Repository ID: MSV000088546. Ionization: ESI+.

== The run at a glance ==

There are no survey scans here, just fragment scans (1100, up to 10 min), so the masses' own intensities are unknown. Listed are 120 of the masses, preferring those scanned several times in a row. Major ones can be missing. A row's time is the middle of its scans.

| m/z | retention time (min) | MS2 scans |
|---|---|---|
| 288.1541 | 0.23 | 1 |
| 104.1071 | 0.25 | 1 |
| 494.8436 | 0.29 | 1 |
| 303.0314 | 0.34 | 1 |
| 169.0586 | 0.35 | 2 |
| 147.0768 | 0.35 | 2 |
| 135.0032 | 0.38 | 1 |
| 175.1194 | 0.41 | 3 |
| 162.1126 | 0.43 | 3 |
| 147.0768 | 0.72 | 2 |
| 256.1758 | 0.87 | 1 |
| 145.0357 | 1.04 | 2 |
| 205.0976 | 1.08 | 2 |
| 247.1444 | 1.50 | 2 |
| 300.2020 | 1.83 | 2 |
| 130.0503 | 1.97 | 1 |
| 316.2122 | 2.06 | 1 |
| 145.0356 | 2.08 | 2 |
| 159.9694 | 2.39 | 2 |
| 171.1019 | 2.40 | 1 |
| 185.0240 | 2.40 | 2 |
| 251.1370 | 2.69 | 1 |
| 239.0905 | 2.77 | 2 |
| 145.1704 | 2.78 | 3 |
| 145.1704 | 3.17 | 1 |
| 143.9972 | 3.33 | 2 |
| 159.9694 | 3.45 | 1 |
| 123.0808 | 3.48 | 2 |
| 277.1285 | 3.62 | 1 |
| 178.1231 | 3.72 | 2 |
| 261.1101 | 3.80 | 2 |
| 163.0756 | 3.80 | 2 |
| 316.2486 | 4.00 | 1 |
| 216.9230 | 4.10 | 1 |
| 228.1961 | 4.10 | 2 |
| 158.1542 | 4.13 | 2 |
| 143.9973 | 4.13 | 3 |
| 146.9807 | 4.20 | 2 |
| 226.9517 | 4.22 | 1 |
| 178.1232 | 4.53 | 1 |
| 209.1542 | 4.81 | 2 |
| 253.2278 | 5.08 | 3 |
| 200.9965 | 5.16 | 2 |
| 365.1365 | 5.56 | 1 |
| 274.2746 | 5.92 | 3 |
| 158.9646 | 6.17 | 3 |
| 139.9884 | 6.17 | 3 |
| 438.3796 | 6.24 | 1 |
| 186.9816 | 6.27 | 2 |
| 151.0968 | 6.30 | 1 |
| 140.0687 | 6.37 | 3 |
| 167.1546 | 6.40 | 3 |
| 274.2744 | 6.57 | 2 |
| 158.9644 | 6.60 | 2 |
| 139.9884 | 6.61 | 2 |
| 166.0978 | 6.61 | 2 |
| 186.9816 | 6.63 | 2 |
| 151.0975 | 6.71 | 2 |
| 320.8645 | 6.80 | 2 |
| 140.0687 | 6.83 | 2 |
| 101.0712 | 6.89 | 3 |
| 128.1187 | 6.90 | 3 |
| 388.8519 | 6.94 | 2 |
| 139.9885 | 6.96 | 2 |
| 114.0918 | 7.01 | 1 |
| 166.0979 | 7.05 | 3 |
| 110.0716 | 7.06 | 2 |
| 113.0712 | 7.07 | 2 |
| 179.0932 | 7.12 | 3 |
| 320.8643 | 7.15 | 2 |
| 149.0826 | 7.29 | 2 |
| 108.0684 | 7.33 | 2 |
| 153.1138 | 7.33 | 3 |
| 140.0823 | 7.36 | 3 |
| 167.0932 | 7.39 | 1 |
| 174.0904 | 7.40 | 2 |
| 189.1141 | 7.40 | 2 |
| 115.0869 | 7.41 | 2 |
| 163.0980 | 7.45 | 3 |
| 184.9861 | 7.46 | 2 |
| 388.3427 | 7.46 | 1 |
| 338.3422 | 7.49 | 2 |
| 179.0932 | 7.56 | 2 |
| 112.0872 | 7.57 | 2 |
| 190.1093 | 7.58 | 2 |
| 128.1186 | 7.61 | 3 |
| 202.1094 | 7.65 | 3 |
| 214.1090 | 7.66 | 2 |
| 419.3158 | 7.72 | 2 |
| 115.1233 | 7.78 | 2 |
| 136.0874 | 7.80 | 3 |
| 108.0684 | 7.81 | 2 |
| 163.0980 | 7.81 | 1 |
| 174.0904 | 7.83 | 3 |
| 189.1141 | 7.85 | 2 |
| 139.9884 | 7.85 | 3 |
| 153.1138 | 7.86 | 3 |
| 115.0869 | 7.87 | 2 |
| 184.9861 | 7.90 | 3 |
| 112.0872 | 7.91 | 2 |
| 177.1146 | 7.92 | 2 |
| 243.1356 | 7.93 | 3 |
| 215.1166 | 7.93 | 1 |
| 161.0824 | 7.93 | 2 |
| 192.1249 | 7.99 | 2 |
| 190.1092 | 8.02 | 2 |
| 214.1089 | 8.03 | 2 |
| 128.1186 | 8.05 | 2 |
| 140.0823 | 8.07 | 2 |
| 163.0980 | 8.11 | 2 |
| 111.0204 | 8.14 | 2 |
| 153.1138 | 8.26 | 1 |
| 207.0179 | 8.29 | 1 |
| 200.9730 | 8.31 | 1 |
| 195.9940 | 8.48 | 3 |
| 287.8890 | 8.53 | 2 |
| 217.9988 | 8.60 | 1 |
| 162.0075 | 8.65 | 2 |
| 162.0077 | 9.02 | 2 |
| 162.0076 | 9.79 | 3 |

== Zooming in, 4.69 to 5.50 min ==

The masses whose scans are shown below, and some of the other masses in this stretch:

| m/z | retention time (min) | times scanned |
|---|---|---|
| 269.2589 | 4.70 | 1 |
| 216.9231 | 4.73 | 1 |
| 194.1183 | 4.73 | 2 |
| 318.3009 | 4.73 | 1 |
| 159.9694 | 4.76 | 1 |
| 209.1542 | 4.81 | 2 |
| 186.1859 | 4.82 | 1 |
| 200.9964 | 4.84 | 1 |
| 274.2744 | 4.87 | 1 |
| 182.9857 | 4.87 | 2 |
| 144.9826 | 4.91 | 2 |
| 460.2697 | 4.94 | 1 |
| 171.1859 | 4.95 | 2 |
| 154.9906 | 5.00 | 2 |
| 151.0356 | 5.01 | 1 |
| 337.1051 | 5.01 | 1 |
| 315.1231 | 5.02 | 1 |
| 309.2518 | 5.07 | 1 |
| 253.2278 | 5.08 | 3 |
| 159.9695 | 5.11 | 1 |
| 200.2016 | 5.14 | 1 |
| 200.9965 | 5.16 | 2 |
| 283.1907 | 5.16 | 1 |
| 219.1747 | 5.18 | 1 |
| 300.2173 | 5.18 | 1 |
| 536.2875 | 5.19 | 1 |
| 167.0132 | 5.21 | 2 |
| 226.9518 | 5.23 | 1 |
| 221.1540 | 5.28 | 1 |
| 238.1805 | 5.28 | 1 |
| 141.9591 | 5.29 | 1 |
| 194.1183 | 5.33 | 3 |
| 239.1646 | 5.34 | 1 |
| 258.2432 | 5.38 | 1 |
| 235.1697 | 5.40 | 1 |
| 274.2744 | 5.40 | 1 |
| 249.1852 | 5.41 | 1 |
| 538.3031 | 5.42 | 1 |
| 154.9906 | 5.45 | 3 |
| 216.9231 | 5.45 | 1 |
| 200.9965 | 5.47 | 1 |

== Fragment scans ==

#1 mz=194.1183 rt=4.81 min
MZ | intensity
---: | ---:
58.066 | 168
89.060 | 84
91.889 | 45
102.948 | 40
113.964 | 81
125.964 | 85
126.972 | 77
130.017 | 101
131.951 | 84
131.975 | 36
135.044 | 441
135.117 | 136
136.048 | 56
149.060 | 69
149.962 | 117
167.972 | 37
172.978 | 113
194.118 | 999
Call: C11H16NO2+; most likely C11H15NO2 as [M+H]+. No structure assigned. A better scan would help confirm this. Estimated probability 0.75.
Peak assignments: 58.066 C3H8N+; 135.044 C8H7O2+; 135.117 C10H15+; 149.060 C9H9O2+; 194.118 C11H16NO2+ precursor

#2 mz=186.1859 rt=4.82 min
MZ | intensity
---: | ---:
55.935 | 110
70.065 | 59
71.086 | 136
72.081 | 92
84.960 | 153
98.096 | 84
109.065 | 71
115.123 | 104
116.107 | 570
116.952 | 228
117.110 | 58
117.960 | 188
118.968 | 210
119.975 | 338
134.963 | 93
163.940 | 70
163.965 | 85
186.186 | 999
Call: C11H24NO+; most likely C11H23NO as [M+H]+. No structure assigned.

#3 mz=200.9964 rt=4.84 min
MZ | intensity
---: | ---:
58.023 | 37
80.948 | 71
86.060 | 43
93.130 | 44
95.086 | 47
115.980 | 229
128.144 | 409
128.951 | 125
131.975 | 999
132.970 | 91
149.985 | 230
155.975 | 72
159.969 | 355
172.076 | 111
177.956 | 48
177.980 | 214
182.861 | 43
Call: Likely inorganic or metal-containing ion. Estimated probability 0.80.

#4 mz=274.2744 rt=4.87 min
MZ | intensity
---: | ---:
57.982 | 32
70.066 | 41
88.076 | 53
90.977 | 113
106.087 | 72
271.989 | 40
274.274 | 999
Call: Ion formula C16H36NO2+; adduct and structure open.

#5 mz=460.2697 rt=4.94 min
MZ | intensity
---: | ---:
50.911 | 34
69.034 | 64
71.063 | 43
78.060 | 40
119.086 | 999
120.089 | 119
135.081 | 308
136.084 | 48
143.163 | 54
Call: Ion formula probably C26H38NO6+. A better scan would help confirm this. Estimated probability 0.70.
Peak assignments: 69.034 C4H5O+; 119.086 C9H11+; 135.081 C9H11O+

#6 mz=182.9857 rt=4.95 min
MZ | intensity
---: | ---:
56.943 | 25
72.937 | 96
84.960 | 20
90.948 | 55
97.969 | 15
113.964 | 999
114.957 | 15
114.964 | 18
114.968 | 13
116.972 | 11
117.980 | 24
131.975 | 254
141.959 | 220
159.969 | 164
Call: Likely inorganic or metal-containing ion. Estimated probability 0.80.

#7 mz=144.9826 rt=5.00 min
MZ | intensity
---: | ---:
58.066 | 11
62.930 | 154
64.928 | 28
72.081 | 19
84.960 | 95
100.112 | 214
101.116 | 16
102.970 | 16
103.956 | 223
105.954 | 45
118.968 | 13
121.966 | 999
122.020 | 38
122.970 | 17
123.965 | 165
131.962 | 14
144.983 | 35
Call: Likely inorganic or metal-containing ion. Estimated probability 0.80.

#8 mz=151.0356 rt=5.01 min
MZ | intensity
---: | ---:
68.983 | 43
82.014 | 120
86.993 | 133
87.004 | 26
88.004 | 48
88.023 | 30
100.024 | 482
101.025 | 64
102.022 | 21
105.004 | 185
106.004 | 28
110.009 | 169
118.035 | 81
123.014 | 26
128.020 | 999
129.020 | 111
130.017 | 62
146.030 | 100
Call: Probably not a sample metabolite as such: magnesium adduct ion, MgC5H7N2O2+. Estimated probability 0.79.

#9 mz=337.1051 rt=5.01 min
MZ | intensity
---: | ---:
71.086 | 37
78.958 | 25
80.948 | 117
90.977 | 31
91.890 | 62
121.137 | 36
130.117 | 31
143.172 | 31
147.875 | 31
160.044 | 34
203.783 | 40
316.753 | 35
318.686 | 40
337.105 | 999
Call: Ion formula probably C18H18NaO5+. This ion alone may not settle the call.

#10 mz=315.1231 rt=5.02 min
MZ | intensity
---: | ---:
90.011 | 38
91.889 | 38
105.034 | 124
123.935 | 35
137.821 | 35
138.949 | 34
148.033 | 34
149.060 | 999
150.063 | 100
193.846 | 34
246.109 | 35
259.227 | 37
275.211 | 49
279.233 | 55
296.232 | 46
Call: [M+H]+ of C18H18O5; best candidate, uncertain: Diethylene glycol dibenzoate, O=C(OCCOCCOC(=O)c1ccccc1)c1ccccc1. A better scan would help confirm this. Estimated probability 0.57.
Chance of each structure for C18H18O5 [M+H]+: Diethylene glycol dibenzoate, O=C(OCCOCCOC(=O)c1ccccc1)c1ccccc1 0.57; something else 0.43
Peak assignments: 105.034 C7H5O+; 149.060 C9H9O2+

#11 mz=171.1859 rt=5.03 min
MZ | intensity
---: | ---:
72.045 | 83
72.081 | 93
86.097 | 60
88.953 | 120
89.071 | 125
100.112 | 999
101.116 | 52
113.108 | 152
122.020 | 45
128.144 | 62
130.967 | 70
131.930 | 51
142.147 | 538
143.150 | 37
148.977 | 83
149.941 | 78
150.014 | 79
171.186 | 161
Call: C10H23N2+; most likely C10H22N2 as [M+H]+. No structure assigned. Estimated probability 0.88.
Chance of each structure for C10H22N2 [M+H]+: N,N,N',N'-tetraethylethene-1,2-diamine, CCN(C=CN(CC)CC)CC 0.17; something else 0.83
Peak assignments: 72.081 C4H10N+; 86.097 C5H12N+; 100.112 C6H14N+; 113.108 C6H13N2+; 128.144 C8H18N+; 171.186 C10H23N2+ precursor

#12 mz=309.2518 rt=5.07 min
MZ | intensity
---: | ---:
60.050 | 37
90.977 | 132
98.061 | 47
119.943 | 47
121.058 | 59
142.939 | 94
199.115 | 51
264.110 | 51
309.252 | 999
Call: Ion formula probably C16H34N2NaO2+. This ion alone may not settle the call.

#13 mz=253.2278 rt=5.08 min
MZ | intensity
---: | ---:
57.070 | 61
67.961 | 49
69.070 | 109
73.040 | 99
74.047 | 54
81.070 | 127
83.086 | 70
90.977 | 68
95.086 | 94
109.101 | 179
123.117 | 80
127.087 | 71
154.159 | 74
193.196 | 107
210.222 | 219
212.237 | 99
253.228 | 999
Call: Ion formula C15H29N2O+; adduct and structure open. A better scan would help confirm this. Estimated probability 0.90.
Chance of each structure for C15H28N2O [M+H]+: CC(C)C=C1CCCCC1N(C)C(=O)NC(C)C 0.21; 2-[2-[(E)-dec-4-enyl]-1,2-dihydroimidazol-3-yl]ethanol, CCCCCC=CCCCC1NC=CN1CCO 0.07; 2-[2-[(E)-dec-8-enyl]-1,2-dihydroimidazol-3-yl]ethanol, CC=CCCCCCCCC1NC=CN1CCO 0.05; CC(C)(CNC(C1CCCCC1)C1CC1)C(N)=O 0.03; something else 0.64
Peak assignments: 57.070 C4H9+; 69.070 C5H9+; 73.040 C2H5N2O+; 81.070 C6H9+; 83.086 C6H11+; 95.086 C7H11+; 109.101 C8H13+; 123.117 C9H15+; 127.087 C6H11N2O+; 154.159 C10H20N+; 193.196 C14H25+; 210.222 C14H28N+; 253.228 C15H29N2O+ precursor

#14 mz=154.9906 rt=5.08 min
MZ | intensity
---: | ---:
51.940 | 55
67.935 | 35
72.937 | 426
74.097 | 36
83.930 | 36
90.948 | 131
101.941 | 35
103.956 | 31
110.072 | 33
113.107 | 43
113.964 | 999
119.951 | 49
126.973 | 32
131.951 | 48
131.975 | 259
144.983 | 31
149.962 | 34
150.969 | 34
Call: Likely inorganic or metal-containing ion. Estimated probability 0.80.

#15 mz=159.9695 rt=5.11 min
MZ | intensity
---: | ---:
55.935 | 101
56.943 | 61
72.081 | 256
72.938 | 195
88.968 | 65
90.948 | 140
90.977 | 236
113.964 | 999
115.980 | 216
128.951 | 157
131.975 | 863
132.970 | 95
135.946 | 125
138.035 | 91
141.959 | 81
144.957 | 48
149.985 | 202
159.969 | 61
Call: Likely inorganic or metal-containing ion. Estimated probability 0.80.

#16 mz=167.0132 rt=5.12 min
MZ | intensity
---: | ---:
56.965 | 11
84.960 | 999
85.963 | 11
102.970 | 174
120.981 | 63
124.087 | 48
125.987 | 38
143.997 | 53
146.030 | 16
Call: Likely inorganic or metal-containing ion. Estimated probability 0.80.

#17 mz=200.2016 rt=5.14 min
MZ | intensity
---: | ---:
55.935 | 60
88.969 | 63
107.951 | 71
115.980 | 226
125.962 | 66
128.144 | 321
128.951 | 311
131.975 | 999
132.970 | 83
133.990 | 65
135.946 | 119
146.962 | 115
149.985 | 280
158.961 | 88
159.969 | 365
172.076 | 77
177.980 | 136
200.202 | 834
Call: Ion formula C12H26NO+; adduct and structure open. A better scan would help confirm this. Some main peaks are unassigned, so the spectrum may be mixed.

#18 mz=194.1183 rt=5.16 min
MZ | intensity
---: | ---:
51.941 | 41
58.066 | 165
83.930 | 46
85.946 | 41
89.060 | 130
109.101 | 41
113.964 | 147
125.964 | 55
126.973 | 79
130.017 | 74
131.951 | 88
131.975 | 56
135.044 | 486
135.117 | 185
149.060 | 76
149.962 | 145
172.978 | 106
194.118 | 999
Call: C11H16NO2+; most likely C11H15NO2 as [M+H]+. No structure assigned. A better scan would help confirm this. Estimated probability 0.76.
Peak assignments: 58.066 C3H8N+; 109.101 C8H13+; 135.044 C8H7O2+; 135.117 C10H15+; 149.060 C9H9O2+; 194.118 C11H16NO2+ precursor

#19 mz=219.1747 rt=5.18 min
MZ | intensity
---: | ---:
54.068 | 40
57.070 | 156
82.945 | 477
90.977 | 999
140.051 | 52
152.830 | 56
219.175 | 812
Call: Ion formula probably C15H23O+. Some main peaks are unassigned, so the spectrum may be mixed.

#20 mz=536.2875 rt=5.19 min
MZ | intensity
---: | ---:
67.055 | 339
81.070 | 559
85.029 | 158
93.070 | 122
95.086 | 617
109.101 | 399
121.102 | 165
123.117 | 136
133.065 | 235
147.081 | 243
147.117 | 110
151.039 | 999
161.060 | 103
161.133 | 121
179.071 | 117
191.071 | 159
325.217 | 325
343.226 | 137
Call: C28H42NO9+; most likely C28H38O9 as [M+NH4]+. No structure assigned. Estimated probability 0.83.
Peak assignments: 67.055 C5H7+; 81.070 C6H9+; 85.029 C4H5O2+; 93.070 C7H9+; 95.086 C7H11+; 109.101 C8H13+; 121.102 C9H13+; 123.117 C9H15+; 133.065 C9H9O+; 147.081 C10H11O+; 147.117 C11H15+; 151.039 C8H7O3+; 161.060 C10H9O2+; 161.133 C12H17+; 179.071 C10H11O3+; 191.071 C11H11O3+; 325.217 C22H29O2+; 343.226 C22H31O3+

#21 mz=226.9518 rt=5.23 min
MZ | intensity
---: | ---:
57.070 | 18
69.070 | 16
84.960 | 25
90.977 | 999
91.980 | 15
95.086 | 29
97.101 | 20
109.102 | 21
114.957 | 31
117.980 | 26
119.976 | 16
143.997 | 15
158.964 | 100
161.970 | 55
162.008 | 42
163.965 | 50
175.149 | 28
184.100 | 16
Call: Likely salt cluster ion. Estimated probability 0.97.

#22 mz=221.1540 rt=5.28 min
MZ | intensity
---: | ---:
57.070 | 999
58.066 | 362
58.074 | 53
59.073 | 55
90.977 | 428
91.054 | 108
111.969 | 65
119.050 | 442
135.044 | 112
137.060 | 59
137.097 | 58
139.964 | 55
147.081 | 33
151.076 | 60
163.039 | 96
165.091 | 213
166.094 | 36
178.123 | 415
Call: [M+H]+ of C14H20O2, probably 2,6-Di-tert-butyl-1,4-benzoquinone, CC(C)(C)C1=CC(=O)C=C(C(C)(C)C)C1=O. Estimated probability 0.83.
Chance of each structure for C14H20O2 [M+H]+: 2,6-Di-tert-butyl-1,4-benzoquinone, CC(C)(C)C1=CC(=O)C=C(C(C)(C)C)C1=O 0.83; CC(C)(C)C1=CC(=O)C(C(C)(C)C)=CC1=O 0.07; something else 0.10
Peak assignments: 57.070 C4H9+ (piece *C(C)(C)C); 91.054 C7H7+; 119.050 C8H7O+; 135.044 C8H7O2+; 137.060 C8H9O2+; 137.097 C9H13O+; 151.076 C9H11O2+; 165.091 C10H13O2+ (piece *C1=CC(=O)C=C(C(C)(C)C)C1=O)

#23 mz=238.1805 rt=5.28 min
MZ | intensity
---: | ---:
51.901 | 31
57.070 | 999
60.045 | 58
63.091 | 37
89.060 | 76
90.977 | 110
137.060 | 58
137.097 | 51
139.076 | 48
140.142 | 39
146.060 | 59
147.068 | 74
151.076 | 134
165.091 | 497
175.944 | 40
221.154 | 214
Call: Appears at about the same time as scan 22, and the two masses fit one molecule, C14H20O2, as [M+H]+ there and [M+NH4]+ here. [M+NH4]+ of C14H20O2; best candidate, uncertain: 2,6-Di-tert-butyl-1,4-benzoquinone, CC(C)(C)C1=CC(=O)C=C(C(C)(C)C)C1=O. Estimated probability 0.62.
Chance of each structure for C14H20O2 [M+NH4]+: 2,6-Di-tert-butyl-1,4-benzoquinone, CC(C)(C)C1=CC(=O)C=C(C(C)(C)C)C1=O 0.62; CC(C)(C)C1=CC(=O)C(C(C)(C)C)=CC1=O 0.12; something else 0.26
Peak assignments: 57.070 C4H9+; 137.060 C8H9O2+; 137.097 C9H13O+; 139.076 C8H11O2+; 151.076 C9H11O2+; 165.091 C10H13O2+; 221.154 C14H21O2+

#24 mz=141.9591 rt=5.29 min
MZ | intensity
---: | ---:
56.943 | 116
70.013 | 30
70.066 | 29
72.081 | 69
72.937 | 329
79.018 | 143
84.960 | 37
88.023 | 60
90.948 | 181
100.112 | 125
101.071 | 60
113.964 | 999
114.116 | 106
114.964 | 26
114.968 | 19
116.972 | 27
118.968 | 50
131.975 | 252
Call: Likely inorganic or metal-containing ion. Estimated probability 0.80.

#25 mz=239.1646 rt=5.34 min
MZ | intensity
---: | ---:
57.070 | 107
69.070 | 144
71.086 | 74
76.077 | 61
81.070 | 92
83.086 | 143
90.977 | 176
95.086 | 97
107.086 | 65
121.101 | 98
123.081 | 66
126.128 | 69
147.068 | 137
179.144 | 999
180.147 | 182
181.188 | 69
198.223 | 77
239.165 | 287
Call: Ion formula probably C14H23O3+. Estimated probability 0.87.
Chance of each structure for C14H22O3 [M+H]+: (4,4,6,7-tetramethyl-2-oxo-7-bicyclo[4.2.0]octanyl) acetate, CC(=O)OC1(C)CC2C(=O)CC(C)(C)CC21C 0.10; CC(=O)OC1C(=O)CCC2(C)CCCCC12C 0.07; 2-acetyl-5-hexylcyclohexane-1,3-dione, CCCCCCC1CC(=O)C(C(C)=O)C(=O)C1 0.03; something else 0.80
Peak assignments: 57.070 C4H9+; 69.070 C5H9+; 71.086 C5H11+; 81.070 C6H9+; 83.086 C6H11+; 95.086 C7H11+; 107.086 C8H11+; 121.101 C9H13+; 123.081 C8H11O+; 179.144 C12H19O+; 239.165 C14H23O3+ precursor

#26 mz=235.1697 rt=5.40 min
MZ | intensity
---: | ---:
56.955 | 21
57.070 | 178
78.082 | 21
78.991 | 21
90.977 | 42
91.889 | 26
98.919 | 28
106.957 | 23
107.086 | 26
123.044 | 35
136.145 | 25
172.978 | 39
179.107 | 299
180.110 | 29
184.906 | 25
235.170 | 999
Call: [M+H]+ of C15H22O2, probably 3,5-Ditert-butyl-4-hydroxybenzaldehyde, CC(C)(C)c1cc(C=O)cc(C(C)(C)C)c1O. Estimated probability 0.83.
Chance of each structure for C15H22O2 [M+H]+: 3,5-Ditert-butyl-4-hydroxybenzaldehyde, CC(C)(C)c1cc(C=O)cc(C(C)(C)C)c1O 0.83; 3,5-Di-tert-butylsalicylaldehyde, CC(C)(C)c1cc(C=O)c(O)c(C(C)(C)C)c1 0.08; something else 0.09
Peak assignments: 57.070 C4H9+ (piece *C(C)(C)C); 107.086 C8H11+; 123.044 C7H7O2+; 179.107 C11H15O2+ (piece *c1cc(C=O)cc(C(C)(C)C)c1O); 235.170 C15H23O2+ precursor

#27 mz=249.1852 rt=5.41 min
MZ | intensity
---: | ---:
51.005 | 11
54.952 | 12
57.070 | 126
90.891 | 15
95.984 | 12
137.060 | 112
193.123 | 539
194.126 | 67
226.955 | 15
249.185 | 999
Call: [M+H]+ of C16H24O2, probably 3',5'-Bis(tert-butyl)-4'-hydroxyacetophenone, CC(=O)c1cc(C(C)(C)C)c(O)c(C(C)(C)C)c1. Estimated probability 0.75.
Chance of each structure for C16H24O2 [M+H]+: 3',5'-Bis(tert-butyl)-4'-hydroxyacetophenone, CC(=O)c1cc(C(C)(C)C)c(O)c(C(C)(C)C)c1 0.75; 1-(3,5-ditert-butyl-2-hydroxyphenyl)ethanone, CC(=O)c1cc(C(C)(C)C)cc(C(C)(C)C)c1O 0.03; 7-tert-butyl-2,2,8-trimethyl-3,4-dihydrochromen-6-ol, Cc1c2c(cc(O)c1C(C)(C)C)CCC(C)(C)O2 0.03; something else 0.19
Peak assignments: 57.070 C4H9+ (piece *C(C)(C)C); 137.060 C8H9O2+; 193.123 C12H17O2+ (piece *c1cc(C(C)=O)cc(C(C)(C)C)c1O); 249.185 C16H25O2+ precursor

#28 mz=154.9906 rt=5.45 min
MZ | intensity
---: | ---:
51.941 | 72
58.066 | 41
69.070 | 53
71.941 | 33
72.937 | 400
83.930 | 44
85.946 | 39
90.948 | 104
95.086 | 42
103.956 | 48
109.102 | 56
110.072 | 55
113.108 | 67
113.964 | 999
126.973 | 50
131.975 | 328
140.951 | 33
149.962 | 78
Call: Likely inorganic or metal-containing ion. Estimated probability 0.80.

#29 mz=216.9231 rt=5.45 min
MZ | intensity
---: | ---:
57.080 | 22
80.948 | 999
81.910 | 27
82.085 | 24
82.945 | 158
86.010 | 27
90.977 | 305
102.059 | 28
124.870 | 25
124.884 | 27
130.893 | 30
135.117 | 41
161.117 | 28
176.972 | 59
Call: Probably not a sample metabolite as such: salt cluster ion, C2O2ClF3Na3+. Estimated probability 0.97.

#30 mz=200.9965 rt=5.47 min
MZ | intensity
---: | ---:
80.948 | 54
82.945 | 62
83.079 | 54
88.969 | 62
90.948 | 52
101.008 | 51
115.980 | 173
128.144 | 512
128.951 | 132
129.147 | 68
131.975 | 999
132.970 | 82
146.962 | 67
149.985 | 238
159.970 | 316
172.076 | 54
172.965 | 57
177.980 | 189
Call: Likely inorganic or metal-containing ion. Estimated probability 0.80.

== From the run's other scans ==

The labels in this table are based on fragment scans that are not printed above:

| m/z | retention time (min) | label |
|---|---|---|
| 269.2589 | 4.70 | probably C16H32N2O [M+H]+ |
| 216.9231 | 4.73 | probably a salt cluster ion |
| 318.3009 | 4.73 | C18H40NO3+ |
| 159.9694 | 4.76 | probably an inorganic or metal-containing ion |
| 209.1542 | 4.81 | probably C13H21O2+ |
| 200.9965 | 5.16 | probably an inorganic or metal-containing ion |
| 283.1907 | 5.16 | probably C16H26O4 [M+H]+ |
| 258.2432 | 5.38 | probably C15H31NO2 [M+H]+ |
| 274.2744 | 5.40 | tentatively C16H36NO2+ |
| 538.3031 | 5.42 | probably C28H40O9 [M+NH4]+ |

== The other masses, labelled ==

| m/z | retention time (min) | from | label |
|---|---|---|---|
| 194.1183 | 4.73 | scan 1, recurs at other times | probably C11H15NO2 [M+H]+ (perhaps background, or a peak's tail) |
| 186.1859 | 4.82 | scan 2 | probably C11H23NO [M+H]+ |
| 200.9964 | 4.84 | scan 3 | probably an inorganic or metal-containing ion |
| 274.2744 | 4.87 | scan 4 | probably C16H36NO2+ |
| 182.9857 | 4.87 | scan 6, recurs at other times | probably an inorganic or metal-containing ion (perhaps background, or a peak's tail) |
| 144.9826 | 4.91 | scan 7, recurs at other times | probably an inorganic or metal-containing ion (perhaps background, or a peak's tail) |
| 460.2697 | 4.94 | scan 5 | tentatively C26H38NO6+ |
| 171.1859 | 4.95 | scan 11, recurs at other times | probably C10H22N2 [M+H]+ (perhaps background, or a peak's tail) |
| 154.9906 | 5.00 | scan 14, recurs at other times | probably an inorganic or metal-containing ion (perhaps background, or a peak's tail) |
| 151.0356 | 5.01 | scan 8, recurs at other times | probably a magnesium adduct ion (perhaps background, or a peak's tail) |
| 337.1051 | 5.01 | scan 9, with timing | probably [M+Na]+ of the molecule that gives 315.1231 (tentatively Diethylene glycol dibenzoate), usually a lab contaminant |
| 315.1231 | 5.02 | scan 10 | tentatively Diethylene glycol dibenzoate, C18H18O5 [M+H]+, usually a lab contaminant |
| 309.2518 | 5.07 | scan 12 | tentatively C16H34N2NaO2+ |
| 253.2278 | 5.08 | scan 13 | probably C15H29N2O+ |
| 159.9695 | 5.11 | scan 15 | probably an inorganic or metal-containing ion |
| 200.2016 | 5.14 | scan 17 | probably C12H26NO+ (the spectrum may be mixed) |
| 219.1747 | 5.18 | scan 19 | tentatively C15H23O+ (the spectrum may be mixed) |
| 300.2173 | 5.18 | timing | probably [M+NH4]+ of the molecule that gives 283.1907 (C16H26O4) |
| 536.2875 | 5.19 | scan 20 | probably C28H38O9 [M+NH4]+ |
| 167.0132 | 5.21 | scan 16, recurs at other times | probably an inorganic or metal-containing ion (perhaps background, or a peak's tail) |
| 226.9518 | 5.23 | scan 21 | probably a salt cluster ion |
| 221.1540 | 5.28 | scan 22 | likely 2,6-Di-tert-butyl-1,4-benzoquinone, C14H20O2 [M+H]+, usually a lab contaminant |
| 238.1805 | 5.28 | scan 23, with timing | probably [M+NH4]+ of the molecule that gives 221.1540 (likely 2,6-Di-tert-butyl-1,4-benzoquinone), usually a lab contaminant |
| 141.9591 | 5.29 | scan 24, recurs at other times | probably an inorganic or metal-containing ion (perhaps background, or a peak's tail) |
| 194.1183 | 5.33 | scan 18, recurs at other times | probably C11H15NO2 [M+H]+ (perhaps background, or a peak's tail) |
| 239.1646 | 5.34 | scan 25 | tentatively C14H23O3+ |
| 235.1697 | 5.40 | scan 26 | likely 3,5-Ditert-butyl-4-hydroxybenzaldehyde, C15H22O2 [M+H]+, usually a lab contaminant |
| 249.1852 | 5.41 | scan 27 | likely 3',5'-Bis(tert-butyl)-4'-hydroxyacetophenone, C16H24O2 [M+H]+, usually a lab contaminant |
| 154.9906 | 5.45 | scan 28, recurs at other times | probably an inorganic or metal-containing ion (perhaps background, or a peak's tail) |
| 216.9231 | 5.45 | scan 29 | probably a salt cluster ion |
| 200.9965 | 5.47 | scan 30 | probably an inorganic or metal-containing ion |

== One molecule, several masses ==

- At 5.02 min, 2 masses probably come from one molecule, tentatively Diethylene glycol dibenzoate (C18H18O5), usually a lab contaminant: 315.1231 [M+H]+ and 337.1051 [M+Na]+.
- At 5.16 min, 2 masses probably come from one molecule, C16H26O4: 283.1907 [M+H]+ and 300.2173 [M+NH4]+.
- At 5.28 min, 2 masses probably come from one molecule, likely 2,6-Di-tert-butyl-1,4-benzoquinone (C14H20O2), usually a lab contaminant: 221.1540 [M+H]+ and 238.1805 [M+NH4]+.